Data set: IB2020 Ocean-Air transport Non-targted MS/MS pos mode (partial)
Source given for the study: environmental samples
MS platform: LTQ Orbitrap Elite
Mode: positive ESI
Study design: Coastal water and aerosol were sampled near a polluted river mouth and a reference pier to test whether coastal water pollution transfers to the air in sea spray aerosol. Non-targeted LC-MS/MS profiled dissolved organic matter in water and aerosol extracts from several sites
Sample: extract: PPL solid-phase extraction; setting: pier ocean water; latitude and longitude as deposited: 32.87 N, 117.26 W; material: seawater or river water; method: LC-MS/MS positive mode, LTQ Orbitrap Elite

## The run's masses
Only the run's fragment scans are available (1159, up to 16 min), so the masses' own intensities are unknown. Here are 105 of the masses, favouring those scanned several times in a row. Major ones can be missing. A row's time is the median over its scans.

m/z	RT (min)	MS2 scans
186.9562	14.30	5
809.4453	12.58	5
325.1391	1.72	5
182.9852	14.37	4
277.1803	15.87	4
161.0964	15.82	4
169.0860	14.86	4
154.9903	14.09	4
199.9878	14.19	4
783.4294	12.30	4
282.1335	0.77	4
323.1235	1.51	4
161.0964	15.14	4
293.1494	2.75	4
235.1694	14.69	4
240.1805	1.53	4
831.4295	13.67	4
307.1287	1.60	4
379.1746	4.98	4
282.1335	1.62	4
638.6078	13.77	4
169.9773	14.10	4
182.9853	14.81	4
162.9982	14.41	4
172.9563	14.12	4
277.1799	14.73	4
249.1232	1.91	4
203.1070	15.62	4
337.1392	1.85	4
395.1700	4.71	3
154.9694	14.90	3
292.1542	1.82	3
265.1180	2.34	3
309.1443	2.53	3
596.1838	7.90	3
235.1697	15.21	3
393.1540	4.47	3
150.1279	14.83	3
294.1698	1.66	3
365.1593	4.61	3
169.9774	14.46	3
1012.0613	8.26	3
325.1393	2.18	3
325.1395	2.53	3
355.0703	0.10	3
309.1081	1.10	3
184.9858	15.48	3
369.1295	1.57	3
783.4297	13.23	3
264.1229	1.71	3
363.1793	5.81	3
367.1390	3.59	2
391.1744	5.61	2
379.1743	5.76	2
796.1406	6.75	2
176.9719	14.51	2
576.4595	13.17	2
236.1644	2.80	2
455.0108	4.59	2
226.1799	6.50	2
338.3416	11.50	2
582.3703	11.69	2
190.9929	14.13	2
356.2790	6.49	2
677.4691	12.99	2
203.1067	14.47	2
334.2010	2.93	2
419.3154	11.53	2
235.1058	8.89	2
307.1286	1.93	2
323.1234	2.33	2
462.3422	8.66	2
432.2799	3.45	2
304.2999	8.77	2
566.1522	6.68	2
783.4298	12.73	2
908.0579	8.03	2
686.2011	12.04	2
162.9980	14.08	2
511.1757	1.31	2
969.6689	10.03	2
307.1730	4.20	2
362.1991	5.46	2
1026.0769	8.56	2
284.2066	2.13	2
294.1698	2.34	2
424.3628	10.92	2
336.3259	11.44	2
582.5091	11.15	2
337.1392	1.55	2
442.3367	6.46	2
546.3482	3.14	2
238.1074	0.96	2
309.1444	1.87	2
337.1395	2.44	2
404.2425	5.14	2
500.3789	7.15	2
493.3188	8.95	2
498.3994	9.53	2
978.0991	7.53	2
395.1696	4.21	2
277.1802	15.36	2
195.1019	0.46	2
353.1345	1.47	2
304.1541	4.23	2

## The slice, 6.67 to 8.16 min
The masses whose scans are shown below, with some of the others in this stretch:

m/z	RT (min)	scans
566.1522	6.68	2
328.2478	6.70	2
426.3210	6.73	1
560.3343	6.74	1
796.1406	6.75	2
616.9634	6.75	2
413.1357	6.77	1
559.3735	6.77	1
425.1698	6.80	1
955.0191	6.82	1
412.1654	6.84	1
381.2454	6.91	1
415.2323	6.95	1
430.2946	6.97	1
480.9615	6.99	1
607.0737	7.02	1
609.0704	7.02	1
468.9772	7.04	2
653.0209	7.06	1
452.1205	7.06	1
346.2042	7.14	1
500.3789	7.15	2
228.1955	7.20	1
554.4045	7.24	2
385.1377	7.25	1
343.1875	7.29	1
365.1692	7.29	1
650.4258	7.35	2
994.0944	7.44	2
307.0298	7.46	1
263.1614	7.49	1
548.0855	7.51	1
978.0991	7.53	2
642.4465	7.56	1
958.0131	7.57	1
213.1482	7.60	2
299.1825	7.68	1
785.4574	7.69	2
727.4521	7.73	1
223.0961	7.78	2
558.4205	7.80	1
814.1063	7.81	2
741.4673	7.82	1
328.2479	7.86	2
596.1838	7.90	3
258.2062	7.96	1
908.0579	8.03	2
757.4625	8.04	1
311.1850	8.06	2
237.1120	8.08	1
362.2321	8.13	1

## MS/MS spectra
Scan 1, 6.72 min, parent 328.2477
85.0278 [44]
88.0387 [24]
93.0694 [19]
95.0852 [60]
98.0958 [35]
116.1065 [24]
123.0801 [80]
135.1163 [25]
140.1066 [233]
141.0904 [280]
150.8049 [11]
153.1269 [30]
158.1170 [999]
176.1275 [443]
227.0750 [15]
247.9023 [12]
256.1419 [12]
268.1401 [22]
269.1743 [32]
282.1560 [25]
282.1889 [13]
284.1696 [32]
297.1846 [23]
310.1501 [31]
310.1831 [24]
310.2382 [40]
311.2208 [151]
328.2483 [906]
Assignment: [M+H]+ of C18H33NO4; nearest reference CC(C)CC1NC(=O)CCCCCCCC(C)OC(=O)CC1O, or a close isomer.
Fragment ions:
- 116.1065 = C6H14NO+
- 123.0801 = C8H11O+
- 135.1163 = C10H15+ (C8H19NO4 lost)
- 140.1066 = C8H14NO+ (C10H20O3 lost)
- 158.1170 = C8H16NO2+ (C10H18O2 lost)
- 176.1275 = C8H18NO3+ (C10H16O lost)
- 328.2483 = C18H34NO4+ (precursor)

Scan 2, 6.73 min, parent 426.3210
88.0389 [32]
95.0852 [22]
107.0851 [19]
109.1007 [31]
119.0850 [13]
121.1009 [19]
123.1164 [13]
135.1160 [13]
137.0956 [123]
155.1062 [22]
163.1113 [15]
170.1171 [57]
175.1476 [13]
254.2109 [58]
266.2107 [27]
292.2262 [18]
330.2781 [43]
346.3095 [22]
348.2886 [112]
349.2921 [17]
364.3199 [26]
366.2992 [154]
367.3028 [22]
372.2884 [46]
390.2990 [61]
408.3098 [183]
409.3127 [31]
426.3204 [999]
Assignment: C24H44NO5+; most likely C24H43NO5 as [M+H]+. No structure assigned.
Fragment ions:
- 88.0389 = C3H6NO2+
- 95.0852 = C7H11+
- 107.0851 = C8H11+
- 109.1007 = C8H13+
- 119.0850 = C9H11+
- 121.1009 = C9H13+
- 123.1164 = C9H15+
- 135.1160 = C10H15+
- 137.0956 = C9H13O+
- 155.1062 = C9H15O2+
- 163.1113 = C11H15O+
- 170.1171 = C9H16NO2+
- 175.1476 = C13H19+
- 254.2109 = C15H28NO2+ (C9H16O3 lost)
- 266.2107 = C16H28NO2+ (C8H16O3 lost)
- 292.2262 = C18H30NO2+ (C6H14O3 lost)
- 330.2781 = C22H36NO+
- 346.3095 = C23H40NO+ (CH4O4 lost)
- 348.2886 = C22H38NO2+ (C2H6O3 lost)
- 364.3199 = C23H42NO2+ (CH2O3 lost)
- 366.2992 = C22H40NO3+ (C2H4O2 lost)
- 372.2884 = C24H38NO2+ (3 H2O lost)
- 390.2990 = C24H40NO3+ (2 H2O lost)
- 408.3098 = C24H42NO4+ (H2O lost)
- 426.3204 = C24H44NO5+ (precursor)

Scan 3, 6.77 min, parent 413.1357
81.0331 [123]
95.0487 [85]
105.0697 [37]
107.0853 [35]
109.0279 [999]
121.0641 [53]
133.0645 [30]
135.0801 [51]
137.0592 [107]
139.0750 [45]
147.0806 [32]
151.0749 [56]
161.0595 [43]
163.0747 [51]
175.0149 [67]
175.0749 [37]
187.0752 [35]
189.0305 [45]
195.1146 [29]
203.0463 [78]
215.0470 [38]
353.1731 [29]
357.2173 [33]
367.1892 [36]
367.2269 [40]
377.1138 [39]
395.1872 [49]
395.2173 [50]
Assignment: Tentative formulas, best first: C19H26O8P+ 0.66; C24H22NaO5+ 0.11; C20H26ClO7+ 0.09. If right, neutral C19H25O8P, [M+H]+. If C19H26O8P+: fragments: 203.0463 C8H12O4P+, 189.0305 C7H10O4P+, 175.0149 C6H8O4P+, 163.0747 C10H11O2+, 161.0595 C10H9O2+, 151.0749 C9H11O2+, 139.0750 C8H11O2+, 137.0592 C8H9O2+, 135.0801 C9H11O+, 121.0641 C8H9O+, 109.0279 C6H5O2+, 95.0487 C6H7O+, 81.0331 C5H5O+. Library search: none.

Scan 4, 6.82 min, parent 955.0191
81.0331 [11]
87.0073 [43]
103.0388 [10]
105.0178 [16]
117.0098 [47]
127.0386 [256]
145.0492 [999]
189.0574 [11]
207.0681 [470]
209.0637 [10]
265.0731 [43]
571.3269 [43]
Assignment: Fragments with one fitting formula: 145.0492 C6H9O4+, 127.0386 C6H7O3+. No confident formula. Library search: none.

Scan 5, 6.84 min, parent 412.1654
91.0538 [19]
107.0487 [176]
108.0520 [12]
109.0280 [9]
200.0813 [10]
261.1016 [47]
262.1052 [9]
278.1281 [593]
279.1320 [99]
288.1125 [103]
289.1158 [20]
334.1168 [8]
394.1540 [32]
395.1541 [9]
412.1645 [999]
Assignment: Coelenteramide, C25H21N3O3, [M+H]+, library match (level 2). SMILES O=C(Cc1ccc(O)cc1)Nc1ncc(-c2ccc(O)cc2)nc1Cc1ccccc1. Belongs to Benzenoids / Benzene and substituted derivatives.
Fragment ions:
- 91.0538 = C7H7+ benzyl/tropylium
- 107.0487 = C7H7O+ hydroxybenzyl
- 200.0813 = C11H10N3O+
- 261.1016 = C17H13N2O+ (*c1ncc(-c2ccc(O)cc2)nc1Cc1ccccc1)
- 278.1281 = C17H16N3O+ (*Nc1ncc(-c2ccc(O)cc2)nc1Cc1ccccc1)
- 288.1125 = C18H14N3O+ (C7H8O2 lost)
- 334.1168 = C19H16N3O3+ (*Cc1nc(-c2ccc(O)cc2)cnc1NC(=O)Cc1ccc(O)cc1)
- 394.1540 = C25H20N3O2+ (H2O lost)
- 412.1645 = C25H22N3O3+ (precursor)

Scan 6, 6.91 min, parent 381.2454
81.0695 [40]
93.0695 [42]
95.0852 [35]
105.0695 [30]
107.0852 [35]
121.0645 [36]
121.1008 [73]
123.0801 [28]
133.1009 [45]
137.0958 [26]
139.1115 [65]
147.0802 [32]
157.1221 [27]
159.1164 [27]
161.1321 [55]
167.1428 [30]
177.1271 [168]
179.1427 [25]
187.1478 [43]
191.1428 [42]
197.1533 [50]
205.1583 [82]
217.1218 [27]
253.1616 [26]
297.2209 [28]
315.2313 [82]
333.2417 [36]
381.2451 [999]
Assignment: The ion is best explained as C22H37O3S+.
Fragment ions:
- 81.0695 = C6H9+
- 93.0695 = C7H9+
- 95.0852 = C7H11+
- 105.0695 = C8H9+
- 107.0852 = C8H11+
- 121.0645 = C8H9O+
- 121.1008 = C9H13+
- 123.0801 = C8H11O+
- 133.1009 = C10H13+
- 137.0958 = C9H13O+
- 139.1115 = C9H15O+
- 147.0802 = C10H11O+
- 157.1221 = C9H17O2+
- 159.1164 = C12H15+
- 161.1321 = C12H17+
- 167.1428 = C11H19O+
- 177.1271 = C12H17O+
- 179.1427 = C12H19O+
- 187.1478 = C14H19+ (C8H18O3S lost)
- 191.1428 = C13H19O+ (C9H18O2S lost)
- 197.1533 = C12H21O2+ (C10H16OS lost)
- 205.1583 = C14H21O+ (C8H16O2S lost)
- 217.1218 = C14H17O2+
- 253.1616 = C15H25OS+ (C7H12O2 lost)
- 297.2209 = C21H29O+
- 315.2313 = C21H31O2+
- 333.2417 = C21H33O3+ (CH4S lost)
- 381.2451 = C22H37O3S+ (precursor)

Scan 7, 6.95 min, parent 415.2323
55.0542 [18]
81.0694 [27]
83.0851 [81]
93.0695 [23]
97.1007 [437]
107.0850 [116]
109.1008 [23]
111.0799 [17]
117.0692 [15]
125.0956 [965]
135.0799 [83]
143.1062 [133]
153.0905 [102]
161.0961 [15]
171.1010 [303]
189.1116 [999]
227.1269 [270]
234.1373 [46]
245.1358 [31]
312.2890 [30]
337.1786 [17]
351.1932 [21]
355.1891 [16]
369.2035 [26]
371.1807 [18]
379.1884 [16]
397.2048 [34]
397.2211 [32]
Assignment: Ion formula C21H35O8+; adduct and structure open.
Fragment ions:
- 83.0851 = C6H11+
- 97.1007 = C7H13+
- 107.0850 = C8H11+
- 125.0956 = C8H13O+
- 135.0799 = C9H11O+
- 143.1062 = C8H15O2+
- 153.0905 = C9H13O2+
- 171.1010 = C9H15O3+
- 189.1116 = C9H17O4+
- 227.1269 = C12H19O4+ (C9H16O4 lost)

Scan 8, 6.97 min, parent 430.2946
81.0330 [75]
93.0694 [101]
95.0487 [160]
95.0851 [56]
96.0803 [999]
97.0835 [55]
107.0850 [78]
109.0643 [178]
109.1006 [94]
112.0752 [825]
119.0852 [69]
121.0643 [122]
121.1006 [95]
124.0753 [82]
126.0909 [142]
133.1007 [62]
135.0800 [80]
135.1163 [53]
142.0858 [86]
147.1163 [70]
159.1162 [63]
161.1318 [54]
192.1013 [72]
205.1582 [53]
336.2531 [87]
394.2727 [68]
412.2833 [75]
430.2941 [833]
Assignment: Ion formula C26H40NO4+; adduct and structure open.
Fragment ions:
- 81.0330 = C5H5O+
- 93.0694 = C7H9+
- 95.0487 = C6H7O+
- 95.0851 = C7H11+
- 96.0803 = C6H10N+
- 107.0850 = C8H11+
- 109.0643 = C7H9O+
- 109.1006 = C8H13+
- 112.0752 = C6H10NO+
- 119.0852 = C9H11+
- 121.0643 = C8H9O+
- 121.1006 = C9H13+
- 124.0753 = C7H10NO+
- 126.0909 = C7H12NO+
- 133.1007 = C10H13+
- 135.0800 = C9H11O+
- 135.1163 = C10H15+
- 142.0858 = C7H12NO2+
- 147.1163 = C11H15+
- 159.1162 = C12H15+
- 161.1318 = C12H17+
- 192.1013 = C11H14NO2+
- 205.1582 = C14H21O+
- 336.2531 = C20H34NO3+ (C6H6O lost)
- 394.2727 = C26H36NO2+ (2 H2O lost)
- 412.2833 = C26H38NO3+ (H2O lost)
- 430.2941 = C26H40NO4+ (precursor)

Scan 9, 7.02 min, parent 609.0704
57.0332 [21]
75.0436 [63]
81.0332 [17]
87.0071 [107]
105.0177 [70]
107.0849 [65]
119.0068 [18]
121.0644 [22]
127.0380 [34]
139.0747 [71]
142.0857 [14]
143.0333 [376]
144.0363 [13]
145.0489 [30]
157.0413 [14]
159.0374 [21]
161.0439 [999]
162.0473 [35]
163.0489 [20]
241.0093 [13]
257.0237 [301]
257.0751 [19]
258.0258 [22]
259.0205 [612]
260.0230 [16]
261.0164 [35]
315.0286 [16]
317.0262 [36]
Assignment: Fragments with one fitting formula: 161.0439 C6H9O5+, 143.0333 C6H7O4+, 107.0849 C8H11+, 105.0177 C3H5O4+, 87.0071 C3H3O3+, 75.0436 C3H7O2+. Tentative formulas, best first: C30H17N4O9S+ 0.08. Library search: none.

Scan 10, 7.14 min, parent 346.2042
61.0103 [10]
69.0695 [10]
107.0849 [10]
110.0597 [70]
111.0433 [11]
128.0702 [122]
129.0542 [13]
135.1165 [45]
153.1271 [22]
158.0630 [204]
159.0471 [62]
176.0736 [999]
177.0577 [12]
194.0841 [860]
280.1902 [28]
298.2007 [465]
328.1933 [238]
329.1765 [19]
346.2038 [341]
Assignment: Ion formula probably C17H32NO4S+.
Fragment ions:
- 110.0597 = C6H8NO+
- 128.0702 = C6H10NO2+
- 135.1165 = C10H15+
- 158.0630 = C7H12NOS+ (C10H20O3 lost)
- 159.0471 = C7H11O2S+ (C10H21NO2 lost)
- 176.0736 = C7H14NO2S+ (C10H18O2 lost)
- 194.0841 = C7H16NO3S+ (C10H16O lost)
- 298.2007 = C16H28NO4+ (CH4S lost)
- 328.1933 = C17H30NO3S+ (H2O lost)
- 346.2038 = C17H32NO4S+ (precursor)

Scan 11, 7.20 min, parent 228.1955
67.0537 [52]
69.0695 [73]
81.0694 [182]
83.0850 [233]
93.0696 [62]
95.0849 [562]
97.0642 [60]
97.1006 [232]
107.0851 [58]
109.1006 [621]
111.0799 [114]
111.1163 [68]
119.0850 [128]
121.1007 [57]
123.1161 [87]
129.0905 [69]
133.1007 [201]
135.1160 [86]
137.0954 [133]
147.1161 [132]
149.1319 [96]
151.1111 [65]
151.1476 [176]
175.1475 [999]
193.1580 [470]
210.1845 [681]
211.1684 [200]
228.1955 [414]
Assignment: Ion formula C13H26NO2+; adduct and structure open. Class: Fatty Acyls.
Fragment ions:
- 67.0537 = C5H7+ (C8H19NO2 lost)
- 69.0695 = C5H9+ (C8H17NO2 lost)
- 81.0694 = C6H9+ (C7H17NO2 lost)
- 83.0850 = C6H11+ (C7H15NO2 lost)
- 93.0696 = C7H9+
- 95.0849 = C7H11+ (C6H15NO2 lost)
- 97.0642 = C6H9O+ (C7H17NO lost)
- 97.1006 = C7H13+ (C6H13NO2 lost)
- 107.0851 = C8H11+
- 109.1006 = C8H13+ (C5H13NO2 lost)
- 111.0799 = C7H11O+ (C6H15NO lost)
- 111.1163 = C8H15+ (C5H11NO2 lost)
- 119.0850 = C9H11+
- 121.1007 = C9H13+
- 123.1161 = C9H15+ (C4H11NO2 lost)
- 129.0905 = C7H13O2+ (C6H13N lost)
- 133.1007 = C10H13+
- 135.1160 = C10H15+
- 147.1161 = C11H15+
- 149.1319 = C11H17+
- 151.1111 = C10H15O+
- 151.1476 = C11H19+ (C2H7NO2 lost)
- 175.1475 = C13H19+ (2 H2O + NH3 lost)
- 193.1580 = C13H21O+ (H2O + NH3 lost)
- 210.1845 = C13H24NO+ (H2O lost)
- 211.1684 = C13H23O2+ (NH3 lost)
- 228.1955 = C13H26NO2+ (precursor)

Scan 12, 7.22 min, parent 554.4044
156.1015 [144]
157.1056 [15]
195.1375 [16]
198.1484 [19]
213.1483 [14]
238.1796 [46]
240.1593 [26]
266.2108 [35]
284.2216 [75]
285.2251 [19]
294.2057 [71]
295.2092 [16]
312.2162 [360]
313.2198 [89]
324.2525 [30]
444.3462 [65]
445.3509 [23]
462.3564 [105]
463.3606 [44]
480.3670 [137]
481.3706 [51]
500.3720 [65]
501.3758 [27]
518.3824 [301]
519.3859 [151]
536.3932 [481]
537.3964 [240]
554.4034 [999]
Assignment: C31H56NO7+; most likely C31H55NO7 as [M+H]+. No structure assigned.
Fragment ions:
- 156.1015 = C8H14NO2+
- 238.1796 = C14H24NO2+
- 240.1593 = C13H22NO3+
- 266.2108 = C16H28NO2+
- 284.2216 = C16H30NO3+
- 294.2057 = C17H28NO3+
- 312.2162 = C17H30NO4+
- 324.2525 = C19H34NO3+
- 444.3462 = C28H46NO3+
- 462.3564 = C28H48NO4+ (C3H8O3 lost)
- 480.3670 = C28H50NO5+ (C3H6O2 lost)
- 500.3720 = C31H50NO4+ (3 H2O lost)
- 518.3824 = C31H52NO5+ (2 H2O lost)
- 536.3932 = C31H54NO6+ (H2O lost)
- 554.4034 = C31H56NO7+ (precursor)

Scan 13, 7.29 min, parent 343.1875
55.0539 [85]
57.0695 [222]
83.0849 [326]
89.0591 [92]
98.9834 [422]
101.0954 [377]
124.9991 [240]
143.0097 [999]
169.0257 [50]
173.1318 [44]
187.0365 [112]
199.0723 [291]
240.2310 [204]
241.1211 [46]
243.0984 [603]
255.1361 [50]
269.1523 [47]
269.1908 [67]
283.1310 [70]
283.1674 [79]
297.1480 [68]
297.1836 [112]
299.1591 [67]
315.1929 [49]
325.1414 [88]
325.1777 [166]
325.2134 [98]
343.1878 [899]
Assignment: C14H32O7P+; most likely C14H31O7P as [M+H]+. No structure assigned. Class: Organic phosphoric acids and derivatives.
Fragment ions:
- 55.0539 = C4H7+
- 57.0695 = C4H9+
- 83.0849 = C6H11+
- 89.0591 = C4H9O2+
- 98.9834 = H4O4P+
- 101.0954 = C6H13O+
- 124.9991 = C2H6O4P+
- 143.0097 = C2H8O5P+
- 169.0257 = C4H10O5P+ (C10H22O2 lost)
- 173.1318 = C13H17+
- 187.0365 = C4H12O6P+ (C10H20O lost)
- 199.0723 = C6H16O5P+ (C8H16O2 lost)
- 243.0984 = C8H20O6P+ (C6H12O lost)
- 315.1929 = C13H32O6P+ (CO lost)
- 343.1878 = C14H32O7P+ (precursor)

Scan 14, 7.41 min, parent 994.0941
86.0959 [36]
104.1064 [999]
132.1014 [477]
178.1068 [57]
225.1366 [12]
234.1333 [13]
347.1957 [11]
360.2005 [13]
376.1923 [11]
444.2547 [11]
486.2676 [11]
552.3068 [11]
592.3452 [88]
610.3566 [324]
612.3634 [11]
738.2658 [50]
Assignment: Fragments with one fitting formula: 132.1014 C6H14NO2+, 104.1064 C5H14NO+. No confident formula. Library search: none.

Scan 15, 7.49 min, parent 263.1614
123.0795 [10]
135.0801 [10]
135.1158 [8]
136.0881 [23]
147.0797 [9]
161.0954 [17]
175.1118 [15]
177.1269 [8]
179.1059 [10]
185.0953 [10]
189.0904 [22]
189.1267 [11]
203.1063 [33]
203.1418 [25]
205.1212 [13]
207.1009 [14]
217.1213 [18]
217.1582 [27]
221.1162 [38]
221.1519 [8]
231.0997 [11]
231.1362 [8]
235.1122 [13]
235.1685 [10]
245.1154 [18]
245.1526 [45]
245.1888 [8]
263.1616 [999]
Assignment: Fragments with one fitting formula: 135.1158 C10H15+, 123.0795 C8H11O+. No confident formula. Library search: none.

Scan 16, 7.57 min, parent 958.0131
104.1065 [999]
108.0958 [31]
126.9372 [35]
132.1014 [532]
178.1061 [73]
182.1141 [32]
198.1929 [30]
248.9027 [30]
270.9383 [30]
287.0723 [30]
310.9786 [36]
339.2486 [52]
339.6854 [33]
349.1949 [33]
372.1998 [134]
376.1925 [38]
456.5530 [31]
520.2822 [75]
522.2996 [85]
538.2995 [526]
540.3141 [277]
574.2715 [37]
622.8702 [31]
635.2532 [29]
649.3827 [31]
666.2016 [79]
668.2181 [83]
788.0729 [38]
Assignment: Fragments with one fitting formula: 132.1014 C6H14NO2+, 104.1065 C5H14NO+. No confident formula. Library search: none.

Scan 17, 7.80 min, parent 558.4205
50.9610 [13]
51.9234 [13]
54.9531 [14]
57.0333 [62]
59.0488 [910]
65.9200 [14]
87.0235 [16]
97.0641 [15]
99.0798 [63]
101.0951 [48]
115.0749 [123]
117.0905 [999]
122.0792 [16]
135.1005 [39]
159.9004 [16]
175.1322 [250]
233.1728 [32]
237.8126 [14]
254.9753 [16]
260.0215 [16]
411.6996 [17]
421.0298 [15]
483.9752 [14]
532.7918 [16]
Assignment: Best structure, with high confidence: PPG (9), CC(O)COC(C)COC(C)COC(C)COC(C)COC(C)COC(C)COC(C)COC(C)CO (C27H56O10, [M+NH4]+). Class: Organooxygen compounds.
Candidates for C27H56O10 [M+NH4]+, with the chance of each:
- 95% PPG (9), CC(O)COC(C)COC(C)COC(C)COC(C)COC(C)COC(C)COC(C)COC(C)CO
- 5% other
Fragment ions:
- 57.0333 = C3H5O+
- 59.0488 = C3H7O+
- 99.0798 = C6H11O+
- 101.0951 = C6H13O+
- 115.0749 = C6H11O2+
- 117.0905 = C6H13O2+
- 175.1322 = C9H19O3+

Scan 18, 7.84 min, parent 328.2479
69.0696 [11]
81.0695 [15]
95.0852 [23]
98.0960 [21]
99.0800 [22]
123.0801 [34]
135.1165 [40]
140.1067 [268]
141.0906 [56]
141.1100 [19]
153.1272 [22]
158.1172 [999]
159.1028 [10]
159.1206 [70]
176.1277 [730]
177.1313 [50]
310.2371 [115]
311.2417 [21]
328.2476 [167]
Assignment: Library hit: CC(C)CC1NC(=O)CCCCCCCC(C)OC(=O)CC1O; C18H33NO4; [M+H]+. Stereochemistry is not determined.
Fragment ions:
- 123.0801 = C8H11O+
- 135.1165 = C10H15+ (C8H19NO4 lost)
- 140.1067 = C8H14NO+ (C10H20O3 lost)
- 158.1172 = C8H16NO2+ (C10H18O2 lost)
- 176.1277 = C8H18NO3+ (C10H16O lost)
- 310.2371 = C18H32NO3+ (H2O lost)
- 328.2476 = C18H34NO4+ (precursor)

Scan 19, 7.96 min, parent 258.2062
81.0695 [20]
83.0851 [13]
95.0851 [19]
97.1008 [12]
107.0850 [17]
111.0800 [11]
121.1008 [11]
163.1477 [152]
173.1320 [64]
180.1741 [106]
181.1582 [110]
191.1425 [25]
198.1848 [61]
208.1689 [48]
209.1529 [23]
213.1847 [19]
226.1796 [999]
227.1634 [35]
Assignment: C14H28NO3+; most likely C14H27NO3 as [M+H]+. No structure assigned. Class: Fatty Acyls.
Candidates for C14H27NO3 [M+H]+, with the chance of each:
- 9% COC(=O)CCCCCCCCCCCC(N)=O (in silico)
- 3% 14-amino-14-oxotetradecanoic acid, NC(=O)CCCCCCCCCCCCC(=O)O (in silico)
- 88% other
Fragment ions:
- 163.1477 = C12H19+
- 173.1320 = C13H17+
- 180.1741 = C12H22N+ (C2H6O3 lost)
- 181.1582 = C12H21O+ (C2H7NO2 lost)
- 198.1848 = C12H24NO+ (C2H4O2 lost)
- 208.1689 = C13H22NO+
- 226.1796 = C13H24NO2+ (CH4O lost)

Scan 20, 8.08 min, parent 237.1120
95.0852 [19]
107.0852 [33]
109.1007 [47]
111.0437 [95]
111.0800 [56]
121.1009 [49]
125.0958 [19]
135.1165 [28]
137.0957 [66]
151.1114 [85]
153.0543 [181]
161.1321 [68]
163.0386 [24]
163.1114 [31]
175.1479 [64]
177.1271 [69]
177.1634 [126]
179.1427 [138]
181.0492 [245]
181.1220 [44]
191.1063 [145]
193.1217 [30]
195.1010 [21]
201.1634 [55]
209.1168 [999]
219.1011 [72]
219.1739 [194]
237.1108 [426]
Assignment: Ion formula C13H17O4+; adduct and structure open.
Fragment ions:
- 109.1007 = C8H13+ (C5H4O4 lost)
- 111.0437 = C6H7O2+ (C7H10O2 lost)
- 111.0800 = C7H11O+ (C6H6O3 lost)
- 121.1009 = C9H13+ (C4H4O4 lost)
- 137.0957 = C9H13O+ (C4H4O3 lost)
- 151.1114 = C10H15O+ (C3H2O3 lost)
- 153.0543 = C8H9O3+ (C5H8O lost)
- 181.0492 = C9H9O4+ (C4H8 lost)
- 181.1220 = C11H17O2+ (C2O2 lost)
- 191.1063 = C12H15O2+ (CH2O2 lost)
- 209.1168 = C12H17O3+ (CO lost)
- 219.1011 = C13H15O3+ (H2O lost)
- 237.1108 = C13H17O4+ (precursor)

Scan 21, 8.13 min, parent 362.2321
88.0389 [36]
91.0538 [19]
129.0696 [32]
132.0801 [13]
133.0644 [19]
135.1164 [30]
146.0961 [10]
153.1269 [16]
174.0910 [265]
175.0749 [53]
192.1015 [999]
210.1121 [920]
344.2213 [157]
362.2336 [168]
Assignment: C21H32NO4+; most likely C21H31NO4 as [M+H]+. No structure assigned.
Fragment ions:
- 174.0910 = C11H12NO+ (C10H20O3 lost)
- 175.0749 = C11H11O2+ (C10H21NO2 lost)
- 192.1015 = C11H14NO2+ (C10H18O2 lost)
- 210.1121 = C11H16NO3+ (C10H16O lost)
- 344.2213 = C21H30NO3+ (H2O lost)
- 362.2336 = C21H32NO4+ (precursor)

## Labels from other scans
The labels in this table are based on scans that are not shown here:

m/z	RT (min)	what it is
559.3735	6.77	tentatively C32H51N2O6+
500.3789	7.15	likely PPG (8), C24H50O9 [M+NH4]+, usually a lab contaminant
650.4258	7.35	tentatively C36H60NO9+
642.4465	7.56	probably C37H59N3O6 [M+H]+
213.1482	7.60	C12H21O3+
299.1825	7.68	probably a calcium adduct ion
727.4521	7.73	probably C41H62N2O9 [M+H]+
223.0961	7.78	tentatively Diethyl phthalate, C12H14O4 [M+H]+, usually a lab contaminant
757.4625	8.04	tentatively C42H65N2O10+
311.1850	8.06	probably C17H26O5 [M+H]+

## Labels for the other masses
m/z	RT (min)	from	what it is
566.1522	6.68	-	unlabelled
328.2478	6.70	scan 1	tentatively CC(C)CC1NC(=O)CCCCCCCC(C)OC(=O)CC1O or an isomer, C18H33NO4 [M+H]+
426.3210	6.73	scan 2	probably C24H43NO5 [M+H]+
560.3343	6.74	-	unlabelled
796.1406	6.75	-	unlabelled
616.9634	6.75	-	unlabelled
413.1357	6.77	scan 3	unlabelled
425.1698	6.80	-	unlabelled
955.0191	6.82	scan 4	unlabelled
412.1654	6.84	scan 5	putatively Coelenteramide, C25H21N3O3 [M+H]+
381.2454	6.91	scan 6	C22H37O3S+
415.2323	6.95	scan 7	C21H35O8+
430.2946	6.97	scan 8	C26H40NO4+
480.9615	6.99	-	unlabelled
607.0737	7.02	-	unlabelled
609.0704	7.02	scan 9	unlabelled
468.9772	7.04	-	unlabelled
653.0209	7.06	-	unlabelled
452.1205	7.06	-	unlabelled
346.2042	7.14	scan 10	tentatively C17H32NO4S+
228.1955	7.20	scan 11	C13H26NO2+
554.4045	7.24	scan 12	probably C31H55NO7 [M+H]+
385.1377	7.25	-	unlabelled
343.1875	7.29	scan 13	probably C14H31O7P [M+H]+
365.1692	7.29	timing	probably [M+Na]+ of the molecule that gives 343.1875 (C14H31O7P)
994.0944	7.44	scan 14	unlabelled
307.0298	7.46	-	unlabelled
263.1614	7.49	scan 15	unlabelled
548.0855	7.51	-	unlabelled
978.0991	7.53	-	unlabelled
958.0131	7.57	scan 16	unlabelled
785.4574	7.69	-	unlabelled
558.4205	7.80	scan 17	PPG (9), C27H56O10 [M+NH4]+, usually a lab contaminant
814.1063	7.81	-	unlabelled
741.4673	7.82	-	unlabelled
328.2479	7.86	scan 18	putatively CC(C)CC1NC(=O)CCCCCCCC(C)OC(=O)CC1O, C18H33NO4 [M+H]+
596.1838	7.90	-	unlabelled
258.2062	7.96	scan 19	probably C14H27NO3 [M+H]+
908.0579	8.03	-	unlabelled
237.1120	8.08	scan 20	C13H17O4+
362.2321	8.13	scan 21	probably C21H31NO4 [M+H]+

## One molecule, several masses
- At 7.29 min, 2 masses probably come from one molecule, C14H31O7P: 343.1875 [M+H]+ and 365.1692 [M+Na]+.